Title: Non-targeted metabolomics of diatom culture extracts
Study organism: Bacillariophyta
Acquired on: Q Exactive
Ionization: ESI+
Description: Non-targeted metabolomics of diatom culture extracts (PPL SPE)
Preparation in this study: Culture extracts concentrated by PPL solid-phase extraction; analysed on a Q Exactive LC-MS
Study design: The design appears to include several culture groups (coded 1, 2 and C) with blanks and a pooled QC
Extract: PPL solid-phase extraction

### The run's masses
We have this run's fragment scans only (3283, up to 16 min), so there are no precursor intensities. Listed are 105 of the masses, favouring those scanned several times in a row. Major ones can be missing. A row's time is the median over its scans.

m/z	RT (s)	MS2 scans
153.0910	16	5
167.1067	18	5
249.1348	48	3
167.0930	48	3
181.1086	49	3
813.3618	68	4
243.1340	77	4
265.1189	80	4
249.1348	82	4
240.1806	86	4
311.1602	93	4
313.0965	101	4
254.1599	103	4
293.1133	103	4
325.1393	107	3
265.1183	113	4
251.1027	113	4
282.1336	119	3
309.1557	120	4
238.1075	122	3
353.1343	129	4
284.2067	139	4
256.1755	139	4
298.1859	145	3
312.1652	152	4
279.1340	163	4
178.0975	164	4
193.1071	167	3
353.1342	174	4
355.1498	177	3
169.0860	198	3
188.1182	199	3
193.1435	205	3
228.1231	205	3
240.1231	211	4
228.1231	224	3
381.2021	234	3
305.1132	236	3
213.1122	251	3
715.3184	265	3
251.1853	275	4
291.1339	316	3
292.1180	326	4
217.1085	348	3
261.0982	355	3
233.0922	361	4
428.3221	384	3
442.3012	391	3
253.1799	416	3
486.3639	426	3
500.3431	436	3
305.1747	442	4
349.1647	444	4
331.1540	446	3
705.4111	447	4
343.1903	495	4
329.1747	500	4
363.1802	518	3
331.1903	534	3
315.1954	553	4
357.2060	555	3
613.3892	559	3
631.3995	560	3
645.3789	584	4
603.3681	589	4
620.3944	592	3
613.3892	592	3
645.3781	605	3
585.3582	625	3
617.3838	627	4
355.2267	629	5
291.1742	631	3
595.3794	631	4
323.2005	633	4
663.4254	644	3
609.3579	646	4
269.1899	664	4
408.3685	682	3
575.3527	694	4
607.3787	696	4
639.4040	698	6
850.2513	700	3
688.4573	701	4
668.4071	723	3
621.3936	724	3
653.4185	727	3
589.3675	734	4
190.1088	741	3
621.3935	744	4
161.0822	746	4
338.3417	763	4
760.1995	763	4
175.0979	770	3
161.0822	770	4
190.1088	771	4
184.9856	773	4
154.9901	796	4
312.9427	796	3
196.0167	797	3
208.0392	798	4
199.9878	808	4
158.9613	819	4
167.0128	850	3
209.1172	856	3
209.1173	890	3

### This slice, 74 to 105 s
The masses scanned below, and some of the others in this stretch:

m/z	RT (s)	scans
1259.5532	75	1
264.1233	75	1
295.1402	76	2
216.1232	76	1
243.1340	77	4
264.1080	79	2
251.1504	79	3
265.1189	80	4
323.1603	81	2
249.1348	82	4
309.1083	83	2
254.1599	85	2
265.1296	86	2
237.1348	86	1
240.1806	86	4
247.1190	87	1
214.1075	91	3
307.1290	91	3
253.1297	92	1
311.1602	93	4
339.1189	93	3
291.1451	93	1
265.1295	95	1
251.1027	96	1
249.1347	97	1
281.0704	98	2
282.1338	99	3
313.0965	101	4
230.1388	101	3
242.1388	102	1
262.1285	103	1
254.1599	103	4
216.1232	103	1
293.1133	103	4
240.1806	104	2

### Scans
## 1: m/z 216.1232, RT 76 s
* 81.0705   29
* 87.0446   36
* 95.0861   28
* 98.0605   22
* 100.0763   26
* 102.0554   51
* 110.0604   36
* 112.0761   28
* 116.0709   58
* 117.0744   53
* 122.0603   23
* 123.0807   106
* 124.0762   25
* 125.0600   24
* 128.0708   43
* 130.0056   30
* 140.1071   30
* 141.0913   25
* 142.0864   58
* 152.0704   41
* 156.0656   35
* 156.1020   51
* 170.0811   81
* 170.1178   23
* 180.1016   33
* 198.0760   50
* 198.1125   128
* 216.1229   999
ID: C10H18NO4+; most likely C10H17NO4 as [M+H]+. No structure assigned. Likely class: Carboxylic acids and derivatives.
Peaks:
  81.0705 = C6H9+ loss of C4H9NO4
  87.0446 = C4H7O2+ loss of C6H11NO2
  95.0861 = C7H11+ loss of C3H7NO4
  98.0605 = C5H8NO+ loss of C5H10O3
  100.0763 = C5H10NO+ loss of C5H8O3
  102.0554 = C4H8NO2+ loss of C6H10O2
  110.0604 = C6H8NO+ loss of C4H10O3
  112.0761 = C6H10NO+ loss of C4H8O3
  116.0709 = C5H10NO2+ loss of C5H8O2
  122.0603 = C7H8NO+
  124.0762 = C7H10NO+ loss of C3H8O3
  125.0600 = C7H9O2+ loss of C3H9NO2
  128.0708 = C6H10NO2+ loss of C4H8O2
  140.1071 = C8H14NO+ loss of C2H4O3
  141.0913 = C8H13O2+ loss of C2H5NO2
  142.0864 = C7H12NO2+ loss of C3H6O2
  152.0704 = C8H10NO2+
  156.0656 = C7H10NO3+ loss of C3H8O
  156.1020 = C8H14NO2+ loss of C2H4O2
  170.0811 = C8H12NO3+ loss of C2H6O
  170.1178 = C9H16NO2+ loss of CH2O2
  180.1016 = C10H14NO2+ loss of 2 H2O
  198.1125 = C10H16NO3+ loss of H2O
  216.1229 = precursor

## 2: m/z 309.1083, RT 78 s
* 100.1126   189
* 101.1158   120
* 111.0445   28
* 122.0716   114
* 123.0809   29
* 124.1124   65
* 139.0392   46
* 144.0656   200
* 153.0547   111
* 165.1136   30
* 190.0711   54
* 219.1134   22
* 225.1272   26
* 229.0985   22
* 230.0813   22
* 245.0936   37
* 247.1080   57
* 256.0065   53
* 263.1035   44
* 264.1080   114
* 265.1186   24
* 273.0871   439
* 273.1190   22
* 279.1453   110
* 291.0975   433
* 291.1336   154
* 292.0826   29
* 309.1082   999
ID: C14H17N2O6+; most likely C14H16N2O6 as [M+H]+. No structure assigned.
Peaks:
  111.0445 = C6H7O2+ loss of C8H10N2O4
  124.1124 = C8H14N+ loss of C6H3NO6
  139.0392 = C7H7O3+ loss of C7H10N2O3
  144.0656 = C6H10NO3+ loss of C8H7NO3
  153.0547 = C8H9O3+ loss of C6H8N2O3
  190.0711 = C7H12NO5+ loss of C7H5NO
  219.1134 = C12H15N2O2+ loss of C2H2O4
  230.0813 = C13H12NO3+ loss of CH5NO3
  247.1080 = C13H15N2O3+ loss of CH2O3
  263.1035 = C13H15N2O4+ loss of CH2O2
  265.1186 = C13H17N2O4+ loss of CO2
  273.0871 = C14H13N2O4+ loss of 2 H2O
  291.0975 = C14H15N2O5+ loss of H2O
  292.0826 = C14H14NO6+ loss of NH3
  309.1082 = precursor
Chance of each structure for C14H16N2O6 [M+H]+:
  0.11 Indicaxanthin, O=C([O-])C1=CC(=CC=[N+]2CCCC2C(=O)O)CC(C(=O)O)N1
  0.89 not listed

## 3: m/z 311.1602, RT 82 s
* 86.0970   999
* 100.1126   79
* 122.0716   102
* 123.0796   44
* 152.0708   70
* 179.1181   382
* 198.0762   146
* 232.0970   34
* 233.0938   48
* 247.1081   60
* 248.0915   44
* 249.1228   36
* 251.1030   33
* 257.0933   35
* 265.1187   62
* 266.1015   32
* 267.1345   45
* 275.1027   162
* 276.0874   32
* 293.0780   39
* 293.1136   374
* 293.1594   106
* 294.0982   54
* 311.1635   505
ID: Mass differences fit C5H8O4 to 179.1181. Small ions: 152.0708 C8H10NO2+, 122.0716 C6H8N3+, 100.1126 C6H14N+.

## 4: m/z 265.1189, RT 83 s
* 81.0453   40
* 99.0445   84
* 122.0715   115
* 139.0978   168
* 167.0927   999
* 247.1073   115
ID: Small ions: 139.0978 C6H11N4+, 122.0715 C6H8N3+, 99.0445 C5H7O2+.

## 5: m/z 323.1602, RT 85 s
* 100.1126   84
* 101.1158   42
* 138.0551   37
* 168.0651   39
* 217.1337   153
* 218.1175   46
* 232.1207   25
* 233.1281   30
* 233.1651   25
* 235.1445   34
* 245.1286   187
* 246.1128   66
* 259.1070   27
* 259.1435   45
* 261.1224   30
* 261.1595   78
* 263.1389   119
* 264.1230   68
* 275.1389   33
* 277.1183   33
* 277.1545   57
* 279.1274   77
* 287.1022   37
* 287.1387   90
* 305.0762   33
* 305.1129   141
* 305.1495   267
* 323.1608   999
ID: Best ion formula, uncertain: C16H23N2O5+.
Peaks:
  100.1126 = C6H14N+
  138.0551 = C7H8NO2+ loss of C9H15NO3
  168.0651 = C8H10NO3+ loss of C8H13NO2
  217.1337 = C13H17N2O+ loss of C3H6O4
  218.1175 = C13H16NO2+ loss of C3H7NO3
  233.1281 = C13H17N2O2+ loss of C3H6O3
  233.1651 = C14H21N2O+ loss of C2H2O4
  235.1445 = C13H19N2O2+ loss of C3H4O3
  245.1286 = C14H17N2O2+ loss of C2H6O3
  246.1128 = C14H16NO3+ loss of C2H7NO2
  259.1070 = C14H15N2O3+
  259.1435 = C15H19N2O2+ loss of CH2O2 + H2O
  261.1595 = C15H21N2O2+ loss of CH2O3
  263.1389 = C14H19N2O3+ loss of C2H4O2
  264.1230 = C14H18NO4+ loss of C2H5NO
  275.1389 = C15H19N2O3+ loss of CH4O2
  277.1183 = C14H17N2O4+ loss of C2H6O
  277.1545 = C15H21N2O3+ loss of CH2O2
  287.1387 = C16H19N2O3+ loss of 2 H2O
  305.1495 = C16H21N2O4+ loss of H2O
  323.1608 = precursor

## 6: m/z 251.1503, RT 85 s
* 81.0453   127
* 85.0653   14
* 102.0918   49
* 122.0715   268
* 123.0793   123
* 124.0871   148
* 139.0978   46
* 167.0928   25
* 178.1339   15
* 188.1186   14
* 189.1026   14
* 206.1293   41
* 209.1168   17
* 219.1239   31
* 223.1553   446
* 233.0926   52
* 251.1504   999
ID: C12H19N4O2+; most likely C12H18N4O2 as [M+H]+. No structure assigned. Likely class: Diazines.
Peaks:
  81.0453 = C4H5N2+ loss of C8H14N2O2
  102.0918 = C5H12NO+ loss of C7H7N3O
  122.0715 = C6H8N3+ loss of C6H11NO2
  124.0871 = C6H10N3+ loss of C6H9NO2
  139.0978 = C6H11N4+ loss of C6H8O2
  167.0928 = C7H11N4O+ loss of C5H8O
  206.1293 = C11H16N3O+ loss of CH3NO
  219.1239 = C11H15N4O+ loss of CH4O
  223.1553 = C11H19N4O+ loss of CO
  251.1504 = precursor
Chance of each structure for C12H18N4O2 [M+H]+:
  0.30 CC(=CCCO)N(C=O)Cc1cnc(C)nc1N
  0.06 CCC(=O)C(C)N(C=O)Cc1cnc(C)nc1N (in silico)
  0.64 not listed

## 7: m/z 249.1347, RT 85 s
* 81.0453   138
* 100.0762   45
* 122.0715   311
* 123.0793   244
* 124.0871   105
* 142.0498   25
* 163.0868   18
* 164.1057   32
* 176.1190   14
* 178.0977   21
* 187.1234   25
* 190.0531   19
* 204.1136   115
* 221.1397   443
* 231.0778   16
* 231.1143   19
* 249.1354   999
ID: C12H17N4O2+; most likely C12H16N4O2 as [M+H]+. No structure assigned.
Peaks:
  81.0453 = C4H5N2+ loss of C8H12N2O2
  100.0762 = C5H10NO+ loss of C7H7N3O
  122.0715 = C6H8N3+ loss of C6H9NO2
  124.0871 = C6H10N3+ loss of C6H7NO2
  178.0977 = C9H12N3O+ loss of C3H5NO
  204.1136 = C11H14N3O+ loss of CH3NO
  249.1354 = precursor
Chance of each structure for C12H16N4O2 [M+H]+:
  0.13 CC(=CC=CO)N(C=O)Cc1cnc(C)nc1N (in silico)
  0.87 not listed

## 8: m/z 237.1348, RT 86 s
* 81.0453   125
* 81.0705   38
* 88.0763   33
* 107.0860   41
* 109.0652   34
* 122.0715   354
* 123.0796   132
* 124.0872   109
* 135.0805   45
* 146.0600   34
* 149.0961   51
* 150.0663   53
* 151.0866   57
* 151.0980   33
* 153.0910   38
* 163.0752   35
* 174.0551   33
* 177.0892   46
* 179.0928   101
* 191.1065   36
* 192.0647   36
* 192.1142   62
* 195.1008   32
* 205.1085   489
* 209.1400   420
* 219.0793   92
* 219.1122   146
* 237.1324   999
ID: Formula candidates: C11H17N4O2+ 0.40. Mass differences fit CO to 209.1400, CH4O to 205.1085, CH3NO to 192.1142. Small ions: 151.0980 C7H11N4+, 151.0866 C8H11N2O+, 124.0872 C6H10N3+, 122.0715 C6H8N3+, 107.0860 C8H11+.

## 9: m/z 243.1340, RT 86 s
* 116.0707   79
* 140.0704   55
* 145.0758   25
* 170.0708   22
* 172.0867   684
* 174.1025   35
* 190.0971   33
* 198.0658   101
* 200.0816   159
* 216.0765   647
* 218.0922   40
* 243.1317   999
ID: Best ion formula, uncertain: C11H19N2O4+. This ion alone may not settle the call.

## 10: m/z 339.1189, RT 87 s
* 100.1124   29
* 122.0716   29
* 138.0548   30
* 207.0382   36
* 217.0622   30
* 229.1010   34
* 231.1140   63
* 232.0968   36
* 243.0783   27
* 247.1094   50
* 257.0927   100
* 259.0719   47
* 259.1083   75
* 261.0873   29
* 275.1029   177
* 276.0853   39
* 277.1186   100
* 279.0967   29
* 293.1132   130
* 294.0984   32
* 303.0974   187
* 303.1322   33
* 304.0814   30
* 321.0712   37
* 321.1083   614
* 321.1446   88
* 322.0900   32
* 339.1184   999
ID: C15H19N2O7+; most likely C15H18N2O7 as [M+H]+. No structure assigned.
Peaks:
  100.1124 = C6H14N+
  138.0548 = C7H8NO2+
  231.1140 = C13H15N2O2+ loss of C2H4O5
  232.0968 = C13H14NO3+ loss of C2H5NO4
  257.0927 = C14H13N2O3+
  259.0719 = C13H11N2O4+
  259.1083 = C14H15N2O3+ loss of CH4O4
  261.0873 = C13H13N2O4+ loss of C2H6O3
  275.1029 = C14H15N2O4+ loss of CH2O2 + H2O
  277.1186 = C14H17N2O4+ loss of CH2O3
  293.1132 = C14H17N2O5+ loss of CH2O2
  294.0984 = C14H16NO6+ loss of CH3NO
  303.0974 = C15H15N2O5+ loss of 2 H2O
  304.0814 = C15H14NO6+ loss of H2O + NH3
  321.1083 = C15H17N2O6+ loss of H2O
  339.1184 = precursor

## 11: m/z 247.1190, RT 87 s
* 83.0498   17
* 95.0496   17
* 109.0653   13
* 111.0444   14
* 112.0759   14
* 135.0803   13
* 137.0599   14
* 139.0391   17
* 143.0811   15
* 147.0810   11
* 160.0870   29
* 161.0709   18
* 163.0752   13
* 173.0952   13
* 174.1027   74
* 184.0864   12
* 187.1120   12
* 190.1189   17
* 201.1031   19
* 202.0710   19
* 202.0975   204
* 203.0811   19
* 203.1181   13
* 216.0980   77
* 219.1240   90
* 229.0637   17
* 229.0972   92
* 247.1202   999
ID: The ion is C12H15N4O2+. This ion alone may not settle the call.
Peaks:
  83.0498 = C5H7O+ loss of C7H8N4O
  95.0496 = C6H7O+ loss of C6H8N4O
  109.0653 = C7H9O+ loss of C5H6N4O
  111.0444 = C6H7O2+ loss of C6H8N4
  112.0759 = C6H10NO+ loss of C6H5N3O
  137.0599 = C8H9O2+ loss of C4H6N4
  143.0811 = C6H11N2O2+ loss of C6H4N2
  147.0810 = C10H11O+ loss of C2H4N4O
  160.0870 = C9H10N3+ loss of C3H5NO2
  161.0709 = C9H9N2O+ loss of C3H6N2O
  163.0752 = C10H11O2+ loss of C2H4N4
  174.1027 = C10H12N3+ loss of C2H3NO2
  184.0864 = C11H10N3+ loss of CH5NO2
  202.0975 = C11H12N3O+ loss of CH3NO
  203.0811 = C11H11N2O2+ loss of CH4N2
  219.1240 = C11H15N4O+ loss of CO
  247.1202 = precursor

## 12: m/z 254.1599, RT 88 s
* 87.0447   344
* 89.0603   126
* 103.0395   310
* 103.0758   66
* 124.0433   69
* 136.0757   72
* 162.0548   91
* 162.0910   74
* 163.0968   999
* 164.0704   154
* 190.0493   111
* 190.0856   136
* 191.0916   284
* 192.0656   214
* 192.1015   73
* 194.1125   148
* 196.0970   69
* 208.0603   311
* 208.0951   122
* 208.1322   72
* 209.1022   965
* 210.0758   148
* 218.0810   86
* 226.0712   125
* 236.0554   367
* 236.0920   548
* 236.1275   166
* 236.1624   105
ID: C10H24NO6+; most likely C10H20O6 as [M+NH4]+. No structure assigned.
Peaks:
  87.0447 = C4H7O2+
  89.0603 = C4H9O2+ loss of C6H15NO4
  103.0395 = C4H7O3+
  103.0758 = C5H11O2+ loss of C5H13NO4
  163.0968 = C7H15O4+ loss of C3H9NO2
  191.0916 = C8H15O5+
  209.1022 = C8H17O6+ loss of C2H7N

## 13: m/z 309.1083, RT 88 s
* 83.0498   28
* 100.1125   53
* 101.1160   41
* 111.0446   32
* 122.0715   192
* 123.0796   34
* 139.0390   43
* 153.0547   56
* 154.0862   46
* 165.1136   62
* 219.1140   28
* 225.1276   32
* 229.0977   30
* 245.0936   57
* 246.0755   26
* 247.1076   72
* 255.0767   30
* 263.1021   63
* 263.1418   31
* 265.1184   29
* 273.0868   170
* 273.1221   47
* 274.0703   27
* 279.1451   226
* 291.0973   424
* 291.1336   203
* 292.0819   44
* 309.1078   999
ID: Best ion formula, uncertain: C14H17N2O6+.
Peaks:
  83.0498 = C5H7O+
  111.0446 = C6H7O2+ loss of C8H10N2O4
  139.0390 = C7H7O3+ loss of C7H10N2O3
  153.0547 = C8H9O3+ loss of C6H8N2O3
  154.0862 = C8H12NO2+ loss of C6H5NO4
  219.1140 = C12H15N2O2+ loss of C2H2O4
  229.0977 = C13H13N2O2+ loss of CH4O4
  246.0755 = C13H12NO4+ loss of CH5NO2
  247.1076 = C13H15N2O3+ loss of CH2O3
  255.0767 = C14H11N2O3+ loss of 3 H2O
  263.1021 = C13H15N2O4+ loss of CH2O2
  265.1184 = C13H17N2O4+ loss of CO2
  273.0868 = C14H13N2O4+ loss of 2 H2O
  274.0703 = C14H12NO5+ loss of H2O + NH3
  291.0973 = C14H15N2O5+ loss of H2O
  292.0819 = C14H14NO6+ loss of NH3
  309.1078 = precursor

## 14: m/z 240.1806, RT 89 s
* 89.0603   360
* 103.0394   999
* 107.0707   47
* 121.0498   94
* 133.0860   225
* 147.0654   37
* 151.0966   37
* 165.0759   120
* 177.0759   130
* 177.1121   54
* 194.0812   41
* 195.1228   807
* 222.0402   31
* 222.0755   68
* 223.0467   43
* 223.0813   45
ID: C10H26NO5+; most likely C10H22O5 as [M+NH4]+. No structure assigned.
Peaks:
  89.0603 = C4H9O2+
  103.0394 = C4H7O3+
  107.0707 = C4H11O3+ loss of C6H15NO2
  121.0498 = C4H9O4+
  177.1121 = C8H17O4+
  195.1228 = C8H19O5+ loss of C2H7N

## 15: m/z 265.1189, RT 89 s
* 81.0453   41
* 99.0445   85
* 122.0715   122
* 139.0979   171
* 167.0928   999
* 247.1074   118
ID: Best ion formula, uncertain: C13H17N2O4+. A better scan would help confirm this.

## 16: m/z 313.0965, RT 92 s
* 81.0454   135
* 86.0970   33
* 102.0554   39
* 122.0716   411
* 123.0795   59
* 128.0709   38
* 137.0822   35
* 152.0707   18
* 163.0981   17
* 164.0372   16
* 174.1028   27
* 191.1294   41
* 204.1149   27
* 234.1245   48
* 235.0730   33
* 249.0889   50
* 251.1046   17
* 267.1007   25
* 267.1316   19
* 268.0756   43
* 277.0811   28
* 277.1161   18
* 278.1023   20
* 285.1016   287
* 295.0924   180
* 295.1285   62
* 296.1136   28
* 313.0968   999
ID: Mass differences fit CO to 285.1016, CH3NO to 268.0756. Small ions: 174.1028 C10H12N3+, 137.0822 C6H9N4+, 128.0709 C6H10NO2+, 122.0716 C6H8N3+, 102.0554 C4H8NO2+, 86.0970 C5H12N+.

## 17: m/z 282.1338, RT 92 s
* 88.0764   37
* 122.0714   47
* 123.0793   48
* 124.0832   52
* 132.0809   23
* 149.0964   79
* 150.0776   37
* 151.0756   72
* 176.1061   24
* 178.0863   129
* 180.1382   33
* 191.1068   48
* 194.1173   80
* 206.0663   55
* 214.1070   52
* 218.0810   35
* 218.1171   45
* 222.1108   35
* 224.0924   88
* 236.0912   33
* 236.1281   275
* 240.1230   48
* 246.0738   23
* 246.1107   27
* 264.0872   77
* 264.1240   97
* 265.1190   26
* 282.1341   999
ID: C14H20NO5+; most likely C14H19NO5 as [M+H]+. No structure assigned.
Peaks:
  88.0764 = C4H10NO+ loss of C10H10O4
  132.0809 = C9H10N+ loss of C5H10O5
  151.0756 = C9H11O2+ loss of C5H9NO3
  178.0863 = C10H12NO2+ loss of C4H8O3
  180.1382 = C11H18NO+ loss of C3H2O4
  191.1068 = C12H15O2+ loss of C2H5NO3
  194.1173 = C11H16NO2+ loss of C3H4O3
  214.1070 = C10H16NO4+ loss of C4H4O
  218.0810 = C12H12NO3+
  218.1171 = C13H16NO2+ loss of CH2O2 + H2O
  224.0924 = C11H14NO4+ loss of C3H6O
  236.0912 = C12H14NO4+ loss of C2H6O
  236.1281 = C13H18NO3+ loss of CH2O2
  240.1230 = C12H18NO4+ loss of C2H2O
  264.1240 = C14H18NO4+ loss of H2O
  282.1341 = precursor
Chance of each structure for C14H19NO5 [M+H]+:
  0.22 CC(=O)C=CC=C(C)C1CNC(C(=O)O)C1CC(=O)O (in silico)
  0.78 not listed

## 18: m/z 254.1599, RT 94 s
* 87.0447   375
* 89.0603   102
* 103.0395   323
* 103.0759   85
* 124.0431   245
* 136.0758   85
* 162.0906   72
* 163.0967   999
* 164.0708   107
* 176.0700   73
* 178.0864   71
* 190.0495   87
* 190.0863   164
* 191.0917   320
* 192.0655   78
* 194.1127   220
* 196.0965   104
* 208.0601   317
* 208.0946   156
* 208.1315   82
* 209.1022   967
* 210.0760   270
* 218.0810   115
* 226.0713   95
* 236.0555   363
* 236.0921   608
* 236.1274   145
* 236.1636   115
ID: C10H24NO6+; most likely C10H20O6 as [M+NH4]+. No structure assigned.
Peaks:
  87.0447 = C4H7O2+
  89.0603 = C4H9O2+ loss of C6H15NO4
  103.0395 = C4H7O3+
  103.0759 = C5H11O2+ loss of C5H13NO4
  163.0967 = C7H15O4+ loss of C3H9NO2
  191.0917 = C8H15O5+
  209.1022 = C8H17O6+ loss of C2H7N

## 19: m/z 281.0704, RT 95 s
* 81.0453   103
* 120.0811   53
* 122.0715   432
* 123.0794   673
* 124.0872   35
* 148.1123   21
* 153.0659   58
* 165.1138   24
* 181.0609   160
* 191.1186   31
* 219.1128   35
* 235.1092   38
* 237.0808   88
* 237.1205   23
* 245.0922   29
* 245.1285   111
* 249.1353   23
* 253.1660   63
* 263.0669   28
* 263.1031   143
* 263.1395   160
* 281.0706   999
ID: Best ion formula, uncertain: C11H13N4O3S+.
Peaks:
  81.0453 = C4H5N2+
  120.0811 = C8H10N+ loss of C3H3N3O3S
  122.0715 = C6H8N3+ loss of C5H5NO3S
  124.0872 = C6H10N3+ loss of C5H3NO3S
  153.0659 = C7H9N2O2+ loss of C4H4N2OS
  181.0609 = C8H9N2O3+ loss of C3H4N2S
  237.0808 = C10H13N4OS+ loss of CO2
  281.0706 = precursor

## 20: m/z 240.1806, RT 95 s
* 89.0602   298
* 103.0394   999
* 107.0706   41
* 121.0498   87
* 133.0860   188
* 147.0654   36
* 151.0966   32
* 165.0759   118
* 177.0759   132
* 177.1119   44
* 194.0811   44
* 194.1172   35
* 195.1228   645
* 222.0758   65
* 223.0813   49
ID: C10H26NO5+; most likely C10H22O5 as [M+NH4]+. No structure assigned.
Peaks:
  89.0602 = C4H9O2+
  103.0394 = C4H7O3+
  107.0706 = C4H11O3+ loss of C6H15NO2
  121.0498 = C4H9O4+
  177.1119 = C8H17O4+
  195.1228 = C8H19O5+ loss of C2H7N

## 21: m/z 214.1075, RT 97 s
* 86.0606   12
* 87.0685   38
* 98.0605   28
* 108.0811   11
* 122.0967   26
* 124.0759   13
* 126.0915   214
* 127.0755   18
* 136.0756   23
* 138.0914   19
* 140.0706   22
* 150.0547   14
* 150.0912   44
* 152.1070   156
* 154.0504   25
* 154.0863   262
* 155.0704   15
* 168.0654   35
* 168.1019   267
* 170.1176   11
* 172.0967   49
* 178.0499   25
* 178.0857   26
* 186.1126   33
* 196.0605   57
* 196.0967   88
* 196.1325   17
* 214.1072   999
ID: C10H16NO4+; most likely C10H15NO4 as [M+H]+. No structure assigned.
Peaks:
  86.0606 = C4H8NO+ loss of C6H8O3
  98.0605 = C5H8NO+ loss of C5H8O3
  108.0811 = C7H10N+ loss of C3H6O4
  122.0967 = C8H12N+ loss of C2H4O4
  124.0759 = C7H10NO+ loss of C3H6O3
  126.0915 = C7H12NO+ loss of C3H4O3
  127.0755 = C7H11O2+ loss of C3H5NO2
  136.0756 = C8H10NO+ loss of C2H6O3
  138.0914 = C8H12NO+ loss of C2H4O3
  140.0706 = C7H10NO2+ loss of C3H6O2
  150.0547 = C8H8NO2+
  150.0912 = C9H12NO+ loss of CH2O2 + H2O
  152.1070 = C9H14NO+ loss of CH2O3
  154.0504 = C7H8NO3+ loss of C3H8O
  154.0863 = C8H12NO2+ loss of C2H4O2
  155.0704 = C8H11O3+ loss of C2H5NO
  168.0654 = C8H10NO3+ loss of C2H6O
  168.1019 = C9H14NO2+ loss of CH2O2
  170.1176 = C9H16NO2+ loss of CO2
  172.0967 = C8H14NO3+ loss of C2H2O
  178.0857 = C10H12NO2+ loss of 2 H2O
  186.1126 = C9H16NO3+ loss of CO
  196.0967 = C10H14NO3+ loss of H2O
  214.1072 = precursor

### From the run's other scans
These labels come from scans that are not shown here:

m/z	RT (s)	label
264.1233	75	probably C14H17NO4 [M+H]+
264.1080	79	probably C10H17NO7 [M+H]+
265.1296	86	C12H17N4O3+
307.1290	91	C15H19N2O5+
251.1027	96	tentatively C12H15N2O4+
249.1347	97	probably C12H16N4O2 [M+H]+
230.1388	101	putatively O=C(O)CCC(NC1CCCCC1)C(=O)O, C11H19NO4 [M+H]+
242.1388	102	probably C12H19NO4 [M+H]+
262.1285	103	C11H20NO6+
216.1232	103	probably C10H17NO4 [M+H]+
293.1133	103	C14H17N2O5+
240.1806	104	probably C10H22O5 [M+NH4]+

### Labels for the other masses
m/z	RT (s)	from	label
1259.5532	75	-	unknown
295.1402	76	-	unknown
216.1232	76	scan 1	probably C10H17NO4 [M+H]+
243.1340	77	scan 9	tentatively C11H19N2O4+
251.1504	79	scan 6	probably C12H18N4O2 [M+H]+
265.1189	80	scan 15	tentatively C13H17N2O4+
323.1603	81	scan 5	tentatively C16H23N2O5+
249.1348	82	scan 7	probably C12H16N4O2 [M+H]+
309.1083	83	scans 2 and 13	probably C14H16N2O6 [M+H]+
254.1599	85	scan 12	probably C10H20O6 [M+NH4]+
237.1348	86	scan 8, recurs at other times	unknown (perhaps background, or a peak's tail)
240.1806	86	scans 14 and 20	probably C10H22O5 [M+NH4]+
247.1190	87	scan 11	probably C12H15N4O2+
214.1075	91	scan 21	probably C10H15NO4 [M+H]+
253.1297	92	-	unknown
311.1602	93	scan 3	unknown
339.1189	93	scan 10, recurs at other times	probably C15H18N2O7 [M+H]+ (perhaps background, or a peak's tail)
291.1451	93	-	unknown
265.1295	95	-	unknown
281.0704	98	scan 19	tentatively C11H13N4O3S+
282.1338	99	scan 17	probably C14H19NO5 [M+H]+
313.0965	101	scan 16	unknown
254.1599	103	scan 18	probably C10H20O6 [M+NH4]+